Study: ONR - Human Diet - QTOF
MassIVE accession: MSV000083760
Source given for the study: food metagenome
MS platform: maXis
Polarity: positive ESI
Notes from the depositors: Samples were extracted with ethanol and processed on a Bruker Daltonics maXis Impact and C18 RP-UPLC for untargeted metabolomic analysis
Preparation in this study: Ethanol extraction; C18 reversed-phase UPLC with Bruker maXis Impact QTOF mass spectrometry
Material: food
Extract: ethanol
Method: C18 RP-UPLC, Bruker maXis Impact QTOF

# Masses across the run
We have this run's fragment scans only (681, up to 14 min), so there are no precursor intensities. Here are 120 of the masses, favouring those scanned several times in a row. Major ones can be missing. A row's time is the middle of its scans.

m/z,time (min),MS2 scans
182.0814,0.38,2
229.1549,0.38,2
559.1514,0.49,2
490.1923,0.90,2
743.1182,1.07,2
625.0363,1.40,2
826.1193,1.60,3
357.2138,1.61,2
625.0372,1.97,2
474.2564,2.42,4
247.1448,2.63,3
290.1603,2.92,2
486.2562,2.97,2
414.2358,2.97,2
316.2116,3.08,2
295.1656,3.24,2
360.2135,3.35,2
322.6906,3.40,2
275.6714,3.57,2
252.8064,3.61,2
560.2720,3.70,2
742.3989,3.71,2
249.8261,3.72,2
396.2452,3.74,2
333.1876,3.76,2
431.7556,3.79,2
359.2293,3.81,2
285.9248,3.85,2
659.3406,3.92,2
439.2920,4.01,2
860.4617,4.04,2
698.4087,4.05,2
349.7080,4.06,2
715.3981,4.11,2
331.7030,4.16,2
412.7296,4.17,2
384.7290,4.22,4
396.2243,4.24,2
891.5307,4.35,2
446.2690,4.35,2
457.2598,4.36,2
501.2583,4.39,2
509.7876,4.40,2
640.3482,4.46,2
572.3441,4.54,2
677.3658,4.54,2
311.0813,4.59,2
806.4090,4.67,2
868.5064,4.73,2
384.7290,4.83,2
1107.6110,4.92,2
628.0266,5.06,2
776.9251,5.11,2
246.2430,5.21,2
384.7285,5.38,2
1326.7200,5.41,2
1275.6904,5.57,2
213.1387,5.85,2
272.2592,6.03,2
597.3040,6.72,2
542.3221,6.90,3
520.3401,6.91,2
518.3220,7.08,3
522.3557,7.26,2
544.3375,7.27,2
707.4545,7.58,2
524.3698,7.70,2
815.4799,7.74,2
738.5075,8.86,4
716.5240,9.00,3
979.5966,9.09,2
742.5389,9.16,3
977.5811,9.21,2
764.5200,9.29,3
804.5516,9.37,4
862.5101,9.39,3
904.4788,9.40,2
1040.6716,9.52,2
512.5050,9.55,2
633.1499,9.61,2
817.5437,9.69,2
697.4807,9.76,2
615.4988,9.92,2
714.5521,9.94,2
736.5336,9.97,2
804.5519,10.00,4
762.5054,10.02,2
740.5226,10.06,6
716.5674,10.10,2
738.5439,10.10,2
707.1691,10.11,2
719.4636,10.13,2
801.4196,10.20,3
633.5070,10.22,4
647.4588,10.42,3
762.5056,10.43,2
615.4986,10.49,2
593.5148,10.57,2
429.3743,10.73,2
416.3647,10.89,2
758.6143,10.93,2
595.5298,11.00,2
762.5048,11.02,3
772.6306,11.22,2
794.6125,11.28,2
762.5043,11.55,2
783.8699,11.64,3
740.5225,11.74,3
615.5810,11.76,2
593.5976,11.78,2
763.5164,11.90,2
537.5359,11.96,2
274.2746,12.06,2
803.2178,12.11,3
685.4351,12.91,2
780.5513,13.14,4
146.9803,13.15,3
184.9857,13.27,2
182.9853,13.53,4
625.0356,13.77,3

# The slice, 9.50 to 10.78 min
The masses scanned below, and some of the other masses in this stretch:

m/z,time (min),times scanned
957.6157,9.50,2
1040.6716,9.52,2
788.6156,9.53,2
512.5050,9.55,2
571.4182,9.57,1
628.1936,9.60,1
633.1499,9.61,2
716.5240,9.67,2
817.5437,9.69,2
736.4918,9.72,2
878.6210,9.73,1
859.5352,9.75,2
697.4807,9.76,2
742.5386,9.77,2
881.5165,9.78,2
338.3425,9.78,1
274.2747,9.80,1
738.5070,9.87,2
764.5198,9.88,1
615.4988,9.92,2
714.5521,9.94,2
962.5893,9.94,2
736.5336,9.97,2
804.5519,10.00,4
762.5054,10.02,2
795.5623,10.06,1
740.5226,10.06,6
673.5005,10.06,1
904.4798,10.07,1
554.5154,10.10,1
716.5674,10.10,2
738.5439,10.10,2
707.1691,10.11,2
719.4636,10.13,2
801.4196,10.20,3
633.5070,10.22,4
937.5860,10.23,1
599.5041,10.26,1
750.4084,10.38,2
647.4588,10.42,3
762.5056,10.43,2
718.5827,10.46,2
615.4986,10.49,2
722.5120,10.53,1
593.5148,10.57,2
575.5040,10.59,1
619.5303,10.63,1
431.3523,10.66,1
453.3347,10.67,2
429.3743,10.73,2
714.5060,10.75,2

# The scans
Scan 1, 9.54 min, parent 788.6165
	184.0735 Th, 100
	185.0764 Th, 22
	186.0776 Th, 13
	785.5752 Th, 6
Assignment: PC 36:1, C44H86NO8P, [M+H]+; phosphatidylcholine by its class-specific fragments.
Peak assignments: m/z 184.0735 C5H15NO4P+

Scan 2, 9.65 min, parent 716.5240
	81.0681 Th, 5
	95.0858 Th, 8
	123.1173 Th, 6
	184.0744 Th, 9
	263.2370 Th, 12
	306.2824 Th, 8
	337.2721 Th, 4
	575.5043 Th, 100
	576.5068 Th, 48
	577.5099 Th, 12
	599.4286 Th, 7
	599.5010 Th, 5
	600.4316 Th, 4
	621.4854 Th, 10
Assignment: Ion formula C39H75NO8P+; adduct and structure open. Confidence 1.00. Class: Glycerophospholipids.
Peak assignments: m/z 621.4854 C34H70O7P+ loss of C5H5NO | m/z 575.5043 C37H67O4+ loss of C2H8NO4P | m/z 263.2370 C18H31O+ | m/z 184.0744 C5H15NO4P+ | m/z 123.1173 C9H15+ | m/z 95.0858 C7H11+

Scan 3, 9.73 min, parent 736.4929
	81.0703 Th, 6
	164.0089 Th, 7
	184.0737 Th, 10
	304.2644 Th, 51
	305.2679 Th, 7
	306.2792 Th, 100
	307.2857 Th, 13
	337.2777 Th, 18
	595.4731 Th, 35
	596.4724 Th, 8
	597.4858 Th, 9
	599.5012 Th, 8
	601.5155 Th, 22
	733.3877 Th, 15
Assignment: Ion formula C41H71NO8P+; adduct and structure open. Confidence 0.99. Class: Glycerophospholipids.
Peak assignments: m/z 595.4731 C39H63O4+ loss of C2H8NO4P | m/z 337.2777 C24H35N+• | m/z 306.2792 C20H36NO+ | m/z 304.2644 C20H34NO+ | m/z 184.0737 C5H15NO4P+ | m/z 81.0703 C6H9+

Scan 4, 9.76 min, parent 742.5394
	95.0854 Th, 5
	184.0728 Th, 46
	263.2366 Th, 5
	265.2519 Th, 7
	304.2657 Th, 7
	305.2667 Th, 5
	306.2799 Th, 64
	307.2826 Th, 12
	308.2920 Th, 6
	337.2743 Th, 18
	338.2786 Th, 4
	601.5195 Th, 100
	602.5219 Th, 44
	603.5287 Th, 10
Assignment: Ion formula C41H77NO8P+; adduct and structure open. Confidence 0.99. Class: Glycerophospholipids.
Peak assignments: m/z 601.5195 C39H69O4+ loss of C2H8NO4P | m/z 337.2743 C21H37O3+ | m/z 306.2799 C20H36NO+ | m/z 265.2519 C18H33O+ | m/z 263.2366 C18H31O+ | m/z 184.0728 C5H15NO4P+ | m/z 95.0854 C7H11+

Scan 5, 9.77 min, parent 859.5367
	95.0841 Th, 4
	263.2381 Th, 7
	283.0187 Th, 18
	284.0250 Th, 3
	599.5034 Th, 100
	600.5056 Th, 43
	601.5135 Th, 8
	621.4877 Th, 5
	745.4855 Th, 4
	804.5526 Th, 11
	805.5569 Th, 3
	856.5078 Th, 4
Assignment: Tentatively the lipid PI 36:4 (C45H79O13P, [M+H]+). Confidence 0.59.
Peak assignments: m/z 745.4855 C36H74O13P+ loss of C9H6 | m/z 621.4877 C34H70O7P+ | m/z 599.5034 C39H67O4+ | m/z 263.2381 C18H31O+

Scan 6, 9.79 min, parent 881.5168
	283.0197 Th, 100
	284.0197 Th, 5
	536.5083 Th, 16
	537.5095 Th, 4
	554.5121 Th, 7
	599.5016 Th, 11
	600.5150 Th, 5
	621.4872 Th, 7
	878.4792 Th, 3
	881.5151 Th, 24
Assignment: Appears at about the same time as scan 5, and the two masses fit one molecule, C45H79O13P, as [M+H]+ there and [M+Na]+ here. The ion is then C45H79NaO13P+.
Peak assignments: m/z 881.5151 C45H79NaO13P+ (precursor) | m/z 599.5016 C37H68NaO4+ | m/z 283.0197 C6H13NaO9P+

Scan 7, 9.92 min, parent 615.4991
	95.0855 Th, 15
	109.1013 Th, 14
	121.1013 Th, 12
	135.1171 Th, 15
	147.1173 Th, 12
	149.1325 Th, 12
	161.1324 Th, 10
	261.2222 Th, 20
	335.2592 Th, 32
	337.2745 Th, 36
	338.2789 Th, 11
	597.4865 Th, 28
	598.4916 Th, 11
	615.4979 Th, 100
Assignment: Tentative composition C39H67O5+.
Peak assignments: m/z 615.4979 C39H67O5+ (precursor) | m/z 597.4865 C39H65O4+ loss of H2O | m/z 337.2745 C21H37O3+ | m/z 335.2592 C21H35O3+ | m/z 261.2222 C18H29O+ | m/z 161.1324 C12H17+ | m/z 149.1325 C11H17+ | m/z 147.1173 C11H15+ | m/z 135.1171 C10H15+ | m/z 121.1013 C9H13+ | m/z 109.1013 C8H13+ | m/z 95.0855 C7H11+

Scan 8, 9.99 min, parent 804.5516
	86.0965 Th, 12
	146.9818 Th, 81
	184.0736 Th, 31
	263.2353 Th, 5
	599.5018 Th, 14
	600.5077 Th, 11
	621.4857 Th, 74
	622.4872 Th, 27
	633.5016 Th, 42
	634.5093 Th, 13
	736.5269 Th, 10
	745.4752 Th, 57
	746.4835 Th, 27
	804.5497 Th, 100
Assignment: Tentatively the lipid PC 36:4 (C44H80NO8P, [M+Na]+). Confidence 0.59.
Peak assignments: m/z 804.5497 C44H80NNaO8P+ (precursor) | m/z 633.5016 C39H70O4P+ loss of C5H10NNaO4 | m/z 600.5077 C33H72NNaO4P+ | m/z 263.2353 C16H32NaO+ | m/z 146.9818 C2H5NaO4P+ | m/z 86.0965 C5H12N+

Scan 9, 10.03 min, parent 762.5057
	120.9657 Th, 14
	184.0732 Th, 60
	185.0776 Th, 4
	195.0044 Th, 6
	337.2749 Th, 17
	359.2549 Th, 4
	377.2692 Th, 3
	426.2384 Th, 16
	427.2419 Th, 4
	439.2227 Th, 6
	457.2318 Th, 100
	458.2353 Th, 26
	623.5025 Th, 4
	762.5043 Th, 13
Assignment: Ion formula C41H74NNaO8P+; adduct and structure open. Confidence 0.93. Class: Glycerophospholipids.
Peak assignments: m/z 762.5043 C41H74NNaO8P+ (precursor) | m/z 457.2318 C21H39NaO7P+ | m/z 439.2227 C21H37NaO6P+ | m/z 426.2384 C20H38NNaO5P+ | m/z 359.2549 C21H36NaO3+ | m/z 337.2749 C21H37O3+

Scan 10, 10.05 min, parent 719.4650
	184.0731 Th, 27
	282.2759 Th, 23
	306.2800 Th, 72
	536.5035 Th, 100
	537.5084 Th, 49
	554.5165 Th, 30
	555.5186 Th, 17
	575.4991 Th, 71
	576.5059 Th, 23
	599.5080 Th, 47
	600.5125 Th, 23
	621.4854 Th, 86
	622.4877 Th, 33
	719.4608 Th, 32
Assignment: Tentative composition C39H69NaO8P+. This ion alone may not settle the call.

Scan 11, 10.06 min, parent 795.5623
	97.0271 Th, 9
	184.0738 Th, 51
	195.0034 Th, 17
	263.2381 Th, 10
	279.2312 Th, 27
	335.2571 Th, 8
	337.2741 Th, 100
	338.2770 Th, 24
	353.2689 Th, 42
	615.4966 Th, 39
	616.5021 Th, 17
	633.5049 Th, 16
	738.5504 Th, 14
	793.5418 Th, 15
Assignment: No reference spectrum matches. Formula: undetermined. Mass differences fit C6H12O6 to 615.4966.

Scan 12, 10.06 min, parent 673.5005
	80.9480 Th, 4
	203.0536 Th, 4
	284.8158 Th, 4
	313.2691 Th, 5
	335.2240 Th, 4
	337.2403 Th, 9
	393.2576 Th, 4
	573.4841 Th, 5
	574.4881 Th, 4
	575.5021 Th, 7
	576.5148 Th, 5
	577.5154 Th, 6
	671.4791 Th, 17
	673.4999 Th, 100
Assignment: Tentative composition C39H70NaO7+. This scan alone may not settle the call.

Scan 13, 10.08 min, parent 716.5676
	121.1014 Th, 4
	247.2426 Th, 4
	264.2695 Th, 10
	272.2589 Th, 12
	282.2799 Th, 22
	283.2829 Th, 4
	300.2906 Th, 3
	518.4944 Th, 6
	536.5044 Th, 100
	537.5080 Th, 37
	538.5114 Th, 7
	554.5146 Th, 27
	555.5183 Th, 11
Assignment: Ion C40H78NO9+, likely [M+H]+ of C40H77NO9; structure open. Confidence 0.99. Class: Sphingolipids.
Peak assignments: m/z 554.5146 C34H68NO4+ loss of C6H10O5 | m/z 536.5044 C34H66NO3+ loss of C6H12O6 | m/z 518.4944 C34H64NO2+ loss of C6H14O7 | m/z 282.2799 C18H36NO+ | m/z 272.2589 C16H34NO2+ | m/z 264.2695 C18H34N+

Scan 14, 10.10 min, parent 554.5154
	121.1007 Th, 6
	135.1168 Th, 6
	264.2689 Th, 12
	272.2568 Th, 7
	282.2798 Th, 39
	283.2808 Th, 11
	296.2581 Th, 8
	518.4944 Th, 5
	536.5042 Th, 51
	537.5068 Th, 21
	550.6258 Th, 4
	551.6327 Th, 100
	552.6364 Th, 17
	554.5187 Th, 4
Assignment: Ion formula C34H68NO4+; adduct and structure open. Some main peaks are unassigned, so the spectrum may be mixed.

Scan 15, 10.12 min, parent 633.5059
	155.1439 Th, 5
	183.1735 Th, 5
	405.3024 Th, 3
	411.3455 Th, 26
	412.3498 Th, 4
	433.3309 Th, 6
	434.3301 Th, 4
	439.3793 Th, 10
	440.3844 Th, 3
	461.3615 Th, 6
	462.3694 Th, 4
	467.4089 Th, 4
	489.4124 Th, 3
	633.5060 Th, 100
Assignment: Ion C37H70NaO6+, likely [M+Na]+ of C37H70O6; structure open. Confidence 0.96. Class: Glycerolipids.
Peak assignments: m/z 633.5060 C37H70NaO6+ (precursor) | m/z 461.3615 C27H50NaO4+ loss of C10H20O2 | m/z 439.3793 C27H51O4+ loss of C10H19NaO2 | m/z 433.3309 C25H46NaO4+ | m/z 411.3455 C23H48NaO4+ | m/z 155.1439 C10H19O+

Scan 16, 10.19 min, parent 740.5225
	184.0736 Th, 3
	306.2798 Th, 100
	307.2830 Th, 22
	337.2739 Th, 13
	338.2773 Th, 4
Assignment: [M+H]+ of C41H74NO8P: LNAPE 18:2/N-18:2, CCCCCC=CCC=CCCCCCCCC(=O)NCCOP(=O)(O)OCC(O)COC(=O)CCCCCCCC=CCC=CCCCCC, or an isomer much like it. Confidence 0.98. Class: Glycerophospholipids.
Possible structures for C41H74NO8P [M+H]+ (probability): LNAPE 18:2/N-18:2, CCCCCC=CCC=CCCCCCCCC(=O)NCCOP(=O)(O)OCC(O)COC(=O)CCCCCCCC=CCC=CCCCCC 0.37 | other 0.63
Peak assignments: m/z 337.2739 C21H37O3+ | m/z 306.2798 C20H36NO+

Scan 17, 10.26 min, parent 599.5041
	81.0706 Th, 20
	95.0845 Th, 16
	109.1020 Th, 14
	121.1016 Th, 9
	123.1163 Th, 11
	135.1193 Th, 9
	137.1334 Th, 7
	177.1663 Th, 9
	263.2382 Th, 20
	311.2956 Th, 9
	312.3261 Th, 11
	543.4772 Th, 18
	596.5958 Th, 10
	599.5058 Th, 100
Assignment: Ion formula C39H67O4+; adduct and structure open.

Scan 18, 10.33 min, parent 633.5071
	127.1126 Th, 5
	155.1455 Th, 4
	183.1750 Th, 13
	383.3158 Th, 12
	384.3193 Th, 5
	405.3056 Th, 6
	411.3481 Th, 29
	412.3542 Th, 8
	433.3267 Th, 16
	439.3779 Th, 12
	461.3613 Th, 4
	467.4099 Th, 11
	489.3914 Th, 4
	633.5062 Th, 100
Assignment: Ion C37H70NaO6+, likely [M+Na]+ of C37H70O6; structure open. Confidence 0.99. Class: Glycerolipids.
Peak assignments: m/z 633.5062 C37H70NaO6+ (precursor) | m/z 489.3914 C29H54NaO4+ loss of C8H16O2 | m/z 467.4099 C29H55O4+ loss of C8H15NaO2 | m/z 461.3613 C27H50NaO4+ loss of C10H20O2 | m/z 439.3779 C27H51O4+ loss of C10H19NaO2 | m/z 411.3481 C25H47O4+ | m/z 383.3158 C23H43O4+ | m/z 183.1750 C12H23O+ | m/z 127.1126 C8H15O+

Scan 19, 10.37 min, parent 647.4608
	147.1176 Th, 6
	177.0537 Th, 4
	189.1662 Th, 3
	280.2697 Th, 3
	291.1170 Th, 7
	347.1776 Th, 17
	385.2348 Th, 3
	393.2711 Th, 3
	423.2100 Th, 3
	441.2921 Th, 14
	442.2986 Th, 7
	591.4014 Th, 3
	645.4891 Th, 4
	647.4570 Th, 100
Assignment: Ion C42H64O3P+, likely [M+H]+ of C42H63O3P; structure open. Confidence 0.96. Class: Benzene and substituted derivatives.
Possible structures for C42H63O3P [M+H]+ (probability): Irgafos 168, CC(C)(C)c1ccc(OP(Oc2ccc(C(C)(C)C)cc2C(C)(C)C)Oc2ccc(C(C)(C)C)cc2C(C)(C)C)c(C(C)(C)C)c1 0.27 | tris(3,5-ditert-butylphenyl) phosphite, CC(C)(C)c1cc(OP(Oc2cc(C(C)(C)C)cc(C(C)(C)C)c2)Oc2cc(C(C)(C)C)cc(C(C)(C)C)c2)cc(C(C)(C)C)c1 0.06 | other 0.67
Peak assignments: m/z 647.4570 C42H64O3P+ (precursor) | m/z 423.2100 C26H32O3P+ | m/z 347.1776 C20H28O3P+ | m/z 291.1170 C23H15+ | m/z 147.1176 C11H15+

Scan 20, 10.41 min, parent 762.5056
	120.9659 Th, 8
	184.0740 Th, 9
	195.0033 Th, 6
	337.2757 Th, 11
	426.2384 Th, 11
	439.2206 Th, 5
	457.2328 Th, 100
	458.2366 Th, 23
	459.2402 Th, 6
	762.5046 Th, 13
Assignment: Ion C41H74NNaO8P+, likely [M+Na]+ of C41H74NO8P; structure open. Confidence 0.93. Class: Glycerophospholipids.
Peak assignments: m/z 762.5046 C41H74NNaO8P+ (precursor) | m/z 457.2328 C21H39NaO7P+ | m/z 426.2384 C20H38NNaO5P+ | m/z 195.0033 C3H9NaO6P+

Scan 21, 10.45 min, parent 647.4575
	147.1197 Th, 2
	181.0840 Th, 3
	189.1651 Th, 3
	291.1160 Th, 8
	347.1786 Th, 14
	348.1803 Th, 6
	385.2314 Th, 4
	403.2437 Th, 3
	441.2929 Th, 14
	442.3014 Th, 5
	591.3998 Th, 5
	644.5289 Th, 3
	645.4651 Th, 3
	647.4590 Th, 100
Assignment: Ion formula C42H64O3P+; adduct and structure open. This scan alone may not settle the call.

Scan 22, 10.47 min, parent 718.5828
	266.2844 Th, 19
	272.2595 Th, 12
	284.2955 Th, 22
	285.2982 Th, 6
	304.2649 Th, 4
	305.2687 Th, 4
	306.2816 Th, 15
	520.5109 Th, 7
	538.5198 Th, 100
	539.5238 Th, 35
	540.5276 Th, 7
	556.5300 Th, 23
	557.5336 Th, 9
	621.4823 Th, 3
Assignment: Likely the lipid HexCer 34:0;O3 (C40H79NO9, [M+H]+). Confidence 0.76.
Peak assignments: m/z 556.5300 C34H70NO4+ loss of C6H10O5 | m/z 538.5198 C34H68NO3+ loss of C6H12O6 | m/z 520.5109 C34H66NO2+ loss of C6H14O7 | m/z 305.2687 C17H37O4+ | m/z 284.2955 C18H38NO+ | m/z 272.2595 C16H34NO2+ | m/z 266.2844 C18H36N+

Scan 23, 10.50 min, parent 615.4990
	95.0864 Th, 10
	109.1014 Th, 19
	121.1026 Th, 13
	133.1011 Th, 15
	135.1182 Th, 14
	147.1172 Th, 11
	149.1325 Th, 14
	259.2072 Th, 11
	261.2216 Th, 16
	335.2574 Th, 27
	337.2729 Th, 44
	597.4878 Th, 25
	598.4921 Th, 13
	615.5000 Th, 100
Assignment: Tentative composition C39H67O5+.
Peak assignments: m/z 615.5000 C39H67O5+ (precursor) | m/z 597.4878 C39H65O4+ loss of H2O | m/z 337.2729 C21H37O3+ | m/z 335.2574 C21H35O3+ | m/z 261.2216 C18H29O+ | m/z 149.1325 C11H17+ | m/z 147.1172 C11H15+ | m/z 133.1011 C10H13+ | m/z 109.1014 C8H13+ | m/z 95.0864 C7H11+

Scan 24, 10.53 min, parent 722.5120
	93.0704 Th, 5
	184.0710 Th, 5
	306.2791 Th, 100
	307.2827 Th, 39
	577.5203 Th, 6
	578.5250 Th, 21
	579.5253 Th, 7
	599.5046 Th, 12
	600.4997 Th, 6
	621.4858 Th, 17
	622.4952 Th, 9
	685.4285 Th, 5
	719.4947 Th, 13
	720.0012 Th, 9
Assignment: Likely the lipid PE 36:4 (C41H74NO8P, [M+H-H2O]+). Confidence 0.74.
Peak assignments: m/z 622.4952 C37H69NO4P+ loss of C4H4O3 | m/z 600.4997 C38H66NO4+ loss of C3H7O3P | m/z 599.5046 C39H67O4+ loss of C2H6NO3P | m/z 577.5203 C37H69O4+ loss of C4H4NO3P | m/z 306.2791 C20H36NO+ | m/z 93.0704 C7H9+

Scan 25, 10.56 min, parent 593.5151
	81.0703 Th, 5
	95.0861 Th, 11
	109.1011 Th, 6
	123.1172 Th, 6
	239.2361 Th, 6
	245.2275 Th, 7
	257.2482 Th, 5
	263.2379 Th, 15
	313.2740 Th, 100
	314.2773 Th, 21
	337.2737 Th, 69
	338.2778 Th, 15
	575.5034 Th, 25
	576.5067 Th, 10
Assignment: Ion C37H69O5+, likely [M+H]+ of C37H68O5; structure open. Confidence 1.00. Class: Glycerolipids.
Peak assignments: m/z 575.5034 C37H67O4+ loss of H2O | m/z 337.2737 C21H37O3+ | m/z 313.2740 C19H37O3+ | m/z 263.2379 C18H31O+ | m/z 257.2482 C16H33O2+ | m/z 245.2275 C18H29+ | m/z 123.1172 C9H15+ | m/z 109.1011 C8H13+ | m/z 95.0861 C7H11+ | m/z 81.0703 C6H9+

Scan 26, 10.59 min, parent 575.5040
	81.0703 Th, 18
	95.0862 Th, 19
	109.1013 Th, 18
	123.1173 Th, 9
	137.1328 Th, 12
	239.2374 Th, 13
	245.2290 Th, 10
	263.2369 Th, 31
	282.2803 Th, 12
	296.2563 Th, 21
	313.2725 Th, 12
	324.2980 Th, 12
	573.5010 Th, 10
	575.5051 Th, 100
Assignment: Comes out with scan 25, and together they fit one molecule, C37H68O5, as [M+H]+ there and [M+H-H2O]+ here. That would make the ion C37H67O4+.
Peak assignments: m/z 263.2369 C18H31O+ | m/z 239.2374 C16H31O+ | m/z 137.1328 C10H17+ | m/z 123.1173 C9H15+ | m/z 109.1013 C8H13+ | m/z 95.0862 C7H11+ | m/z 81.0703 C6H9+

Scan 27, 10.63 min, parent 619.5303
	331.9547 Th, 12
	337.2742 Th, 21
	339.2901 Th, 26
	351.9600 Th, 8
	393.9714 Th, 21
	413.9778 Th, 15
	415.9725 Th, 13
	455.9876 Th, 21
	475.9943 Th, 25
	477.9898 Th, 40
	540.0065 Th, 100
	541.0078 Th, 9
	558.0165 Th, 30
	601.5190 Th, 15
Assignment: Tentative composition C39H71O5+. Some main peaks are unassigned, so the spectrum may be mixed.

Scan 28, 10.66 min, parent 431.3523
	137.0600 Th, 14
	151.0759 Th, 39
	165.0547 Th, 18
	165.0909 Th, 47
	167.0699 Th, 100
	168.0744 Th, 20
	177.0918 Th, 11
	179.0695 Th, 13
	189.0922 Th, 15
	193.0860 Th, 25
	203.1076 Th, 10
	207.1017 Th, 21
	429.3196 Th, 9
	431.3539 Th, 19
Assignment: Ion C28H47O3+, likely [M+H]+ of C28H46O3; structure open. Confidence 0.71.
Possible structures for C28H46O3 [M+H]+ (probability): CC1=C(C)C2=C(CCC(C)(CCCC(C)CCCC(C)CCCC(C)C)O2)C(=O)C1=O 0.11 | CC(=CCC1=C(O)C(C)=C(C)C(=O)C1=O)CCCC(C)CCCC(C)CCCC(C)C 0.06 | Cc1c(O)cc2c(c1C)OC(C)(CCCC(C)CCCC(C)CCCC(C)C)CC2=O 0.05 | Cc1c(O)cc2c(c1C=O)OC(C)(CCCC(C)CCCC(C)CCCC(C)C)CC2 0.03 | other 0.75
Peak assignments: m/z 431.3539 C28H47O3+ (precursor) | m/z 207.1017 C12H15O3+ | m/z 203.1076 C13H15O2+ | m/z 193.0860 C11H13O3+ | m/z 189.0922 C12H13O2+ | m/z 179.0695 C10H11O3+ | m/z 177.0918 C11H13O2+ | m/z 167.0699 C9H11O3+ | m/z 165.0909 C10H13O2+ | m/z 165.0547 C9H9O3+ | m/z 151.0759 C9H11O2+ | m/z 137.0600 C8H9O2+

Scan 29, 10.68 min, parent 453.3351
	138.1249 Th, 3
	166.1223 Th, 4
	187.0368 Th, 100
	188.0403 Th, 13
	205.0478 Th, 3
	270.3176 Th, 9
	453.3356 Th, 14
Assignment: Appears at about the same time as scan 28, and together they fit one molecule, C28H46O3, as [M+H]+ there and [M+Na]+ here. The ion is then C28H46NaO3+.
Peak assignments: m/z 453.3356 C28H46NaO3+ (precursor) | m/z 187.0368 C9H8NaO3+

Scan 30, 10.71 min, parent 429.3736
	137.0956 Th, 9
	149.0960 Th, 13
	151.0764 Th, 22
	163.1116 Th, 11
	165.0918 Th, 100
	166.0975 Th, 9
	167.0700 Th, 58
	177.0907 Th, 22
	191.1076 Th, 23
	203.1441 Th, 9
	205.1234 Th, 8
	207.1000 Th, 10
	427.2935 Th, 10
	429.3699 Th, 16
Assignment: Tentative composition C29H49O2+. Confidence 0.58.
Peak assignments: m/z 429.3699 C29H49O2+ (precursor) | m/z 205.1234 C13H17O2+ | m/z 203.1441 C14H19O+ | m/z 191.1076 C12H15O2+ | m/z 177.0907 C11H13O2+ | m/z 165.0918 C10H13O2+ | m/z 163.1116 C11H15O+ | m/z 151.0764 C9H11O2+ | m/z 149.0960 C10H13O+ | m/z 137.0956 C9H13O+

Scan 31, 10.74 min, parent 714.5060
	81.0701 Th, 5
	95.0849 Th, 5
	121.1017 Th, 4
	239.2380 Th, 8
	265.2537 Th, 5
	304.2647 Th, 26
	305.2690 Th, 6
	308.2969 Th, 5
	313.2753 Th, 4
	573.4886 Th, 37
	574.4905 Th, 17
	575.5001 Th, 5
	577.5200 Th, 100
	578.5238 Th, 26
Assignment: phosphatidylethanolamine; PE 34:3; C39H72NO8P; [M+H]+.
Peak assignments: m/z 577.5200 C37H69O4+ loss of C2H4NO4P | m/z 573.4886 C37H65O4+ loss of C2H8NO4P | m/z 304.2647 C20H34NO+ | m/z 265.2537 C18H33O+ | m/z 239.2380 C16H31O+ | m/z 95.0849 C7H11+ | m/z 81.0701 C6H9+

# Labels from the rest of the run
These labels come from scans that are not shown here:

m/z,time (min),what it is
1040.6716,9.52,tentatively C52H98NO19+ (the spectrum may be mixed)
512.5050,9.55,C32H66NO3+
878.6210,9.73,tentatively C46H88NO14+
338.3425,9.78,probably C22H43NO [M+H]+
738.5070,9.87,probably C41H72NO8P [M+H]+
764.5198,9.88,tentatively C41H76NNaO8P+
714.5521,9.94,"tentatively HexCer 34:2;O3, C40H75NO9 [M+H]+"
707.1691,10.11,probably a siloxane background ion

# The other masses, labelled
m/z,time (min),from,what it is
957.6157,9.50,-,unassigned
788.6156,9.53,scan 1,"PC 36:1, C44H86NO8P [M+H]+"
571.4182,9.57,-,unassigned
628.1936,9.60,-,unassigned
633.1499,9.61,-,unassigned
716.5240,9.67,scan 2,C39H75NO8P+
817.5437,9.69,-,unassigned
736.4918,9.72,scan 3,C41H71NO8P+
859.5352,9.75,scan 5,"tentatively PI 36:4, C45H79O13P [M+H]+"
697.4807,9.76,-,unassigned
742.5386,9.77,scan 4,C41H77NO8P+
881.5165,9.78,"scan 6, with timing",probably [M+Na]+ of the molecule that gives 859.5352 (tentatively PI 36:4)
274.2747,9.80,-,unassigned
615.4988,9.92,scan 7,tentatively C39H67O5+
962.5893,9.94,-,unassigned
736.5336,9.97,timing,probably [M+Na]+ of the molecule that gives 714.5521 (tentatively HexCer 34:2;O3)
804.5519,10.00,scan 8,"tentatively PC 36:4, C44H80NO8P [M+Na]+"
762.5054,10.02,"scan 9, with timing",probably [M+Na]+ of the molecule that gives 740.5226 (LNAPE 18:2/N-18:2 or an isomer)
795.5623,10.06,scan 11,unassigned
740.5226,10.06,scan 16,"LNAPE 18:2/N-18:2 or an isomer, C41H74NO8P [M+H]+"
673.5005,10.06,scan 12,tentatively C39H70NaO7+
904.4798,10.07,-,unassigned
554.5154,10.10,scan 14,probably C34H68NO4+ (the spectrum may be mixed)
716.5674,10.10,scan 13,probably C40H77NO9 [M+H]+
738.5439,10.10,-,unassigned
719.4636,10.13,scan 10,tentatively C39H69NaO8P+
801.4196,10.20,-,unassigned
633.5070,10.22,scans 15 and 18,probably C37H70O6 [M+Na]+
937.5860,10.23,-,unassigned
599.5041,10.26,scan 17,probably C39H67O4+
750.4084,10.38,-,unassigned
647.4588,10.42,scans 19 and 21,probably C42H63O3P [M+H]+
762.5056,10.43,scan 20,probably C41H74NO8P [M+Na]+
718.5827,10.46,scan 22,"likely HexCer 34:0;O3, C40H79NO9 [M+H]+"
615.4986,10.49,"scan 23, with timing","tentatively C39H67O5+, though it may just be [M+Na]+ of the molecule that gives 593.5148 (C37H68O5)"
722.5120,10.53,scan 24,"likely PE 36:4, C41H74NO8P [M+H-H2O]+"
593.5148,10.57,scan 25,probably C37H68O5 [M+H]+
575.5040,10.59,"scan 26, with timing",probably [M+H-H2O]+ of the molecule that gives 593.5148 (C37H68O5)
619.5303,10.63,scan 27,tentatively C39H71O5+ (the spectrum may be mixed)
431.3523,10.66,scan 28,probably C28H46O3 [M+H]+
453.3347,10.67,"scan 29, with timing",probably [M+Na]+ of the molecule that gives 431.3523 (C28H46O3)
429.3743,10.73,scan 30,tentatively C29H49O2+
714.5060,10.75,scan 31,"PE 34:3, C39H72NO8P [M+H]+"

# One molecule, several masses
- At 9.75 min, 2 masses probably come from one molecule, tentatively PI 36:4 (C45H79O13P): 859.5352 [M+H]+ and 881.5165 [M+Na]+.
- At 9.94 min, 2 masses probably come from one molecule, tentatively HexCer 34:2;O3 (C40H75NO9): 714.5521 [M+H]+ and 736.5336 [M+Na]+.
- At 10.06 min, 2 masses probably come from one molecule, LNAPE 18:2/N-18:2 or an isomer (C41H74NO8P): 740.5226 [M+H]+ and 762.5054 [M+Na]+.
- At 10.57 min, 2 masses probably come from one molecule, C37H68O5: 593.5148 [M+H]+ and 575.5040 [M+H-H2O]+.
- At 10.66 min, 2 masses probably come from one molecule, C28H46O3: 431.3523 [M+H]+ and 453.3347 [M+Na]+.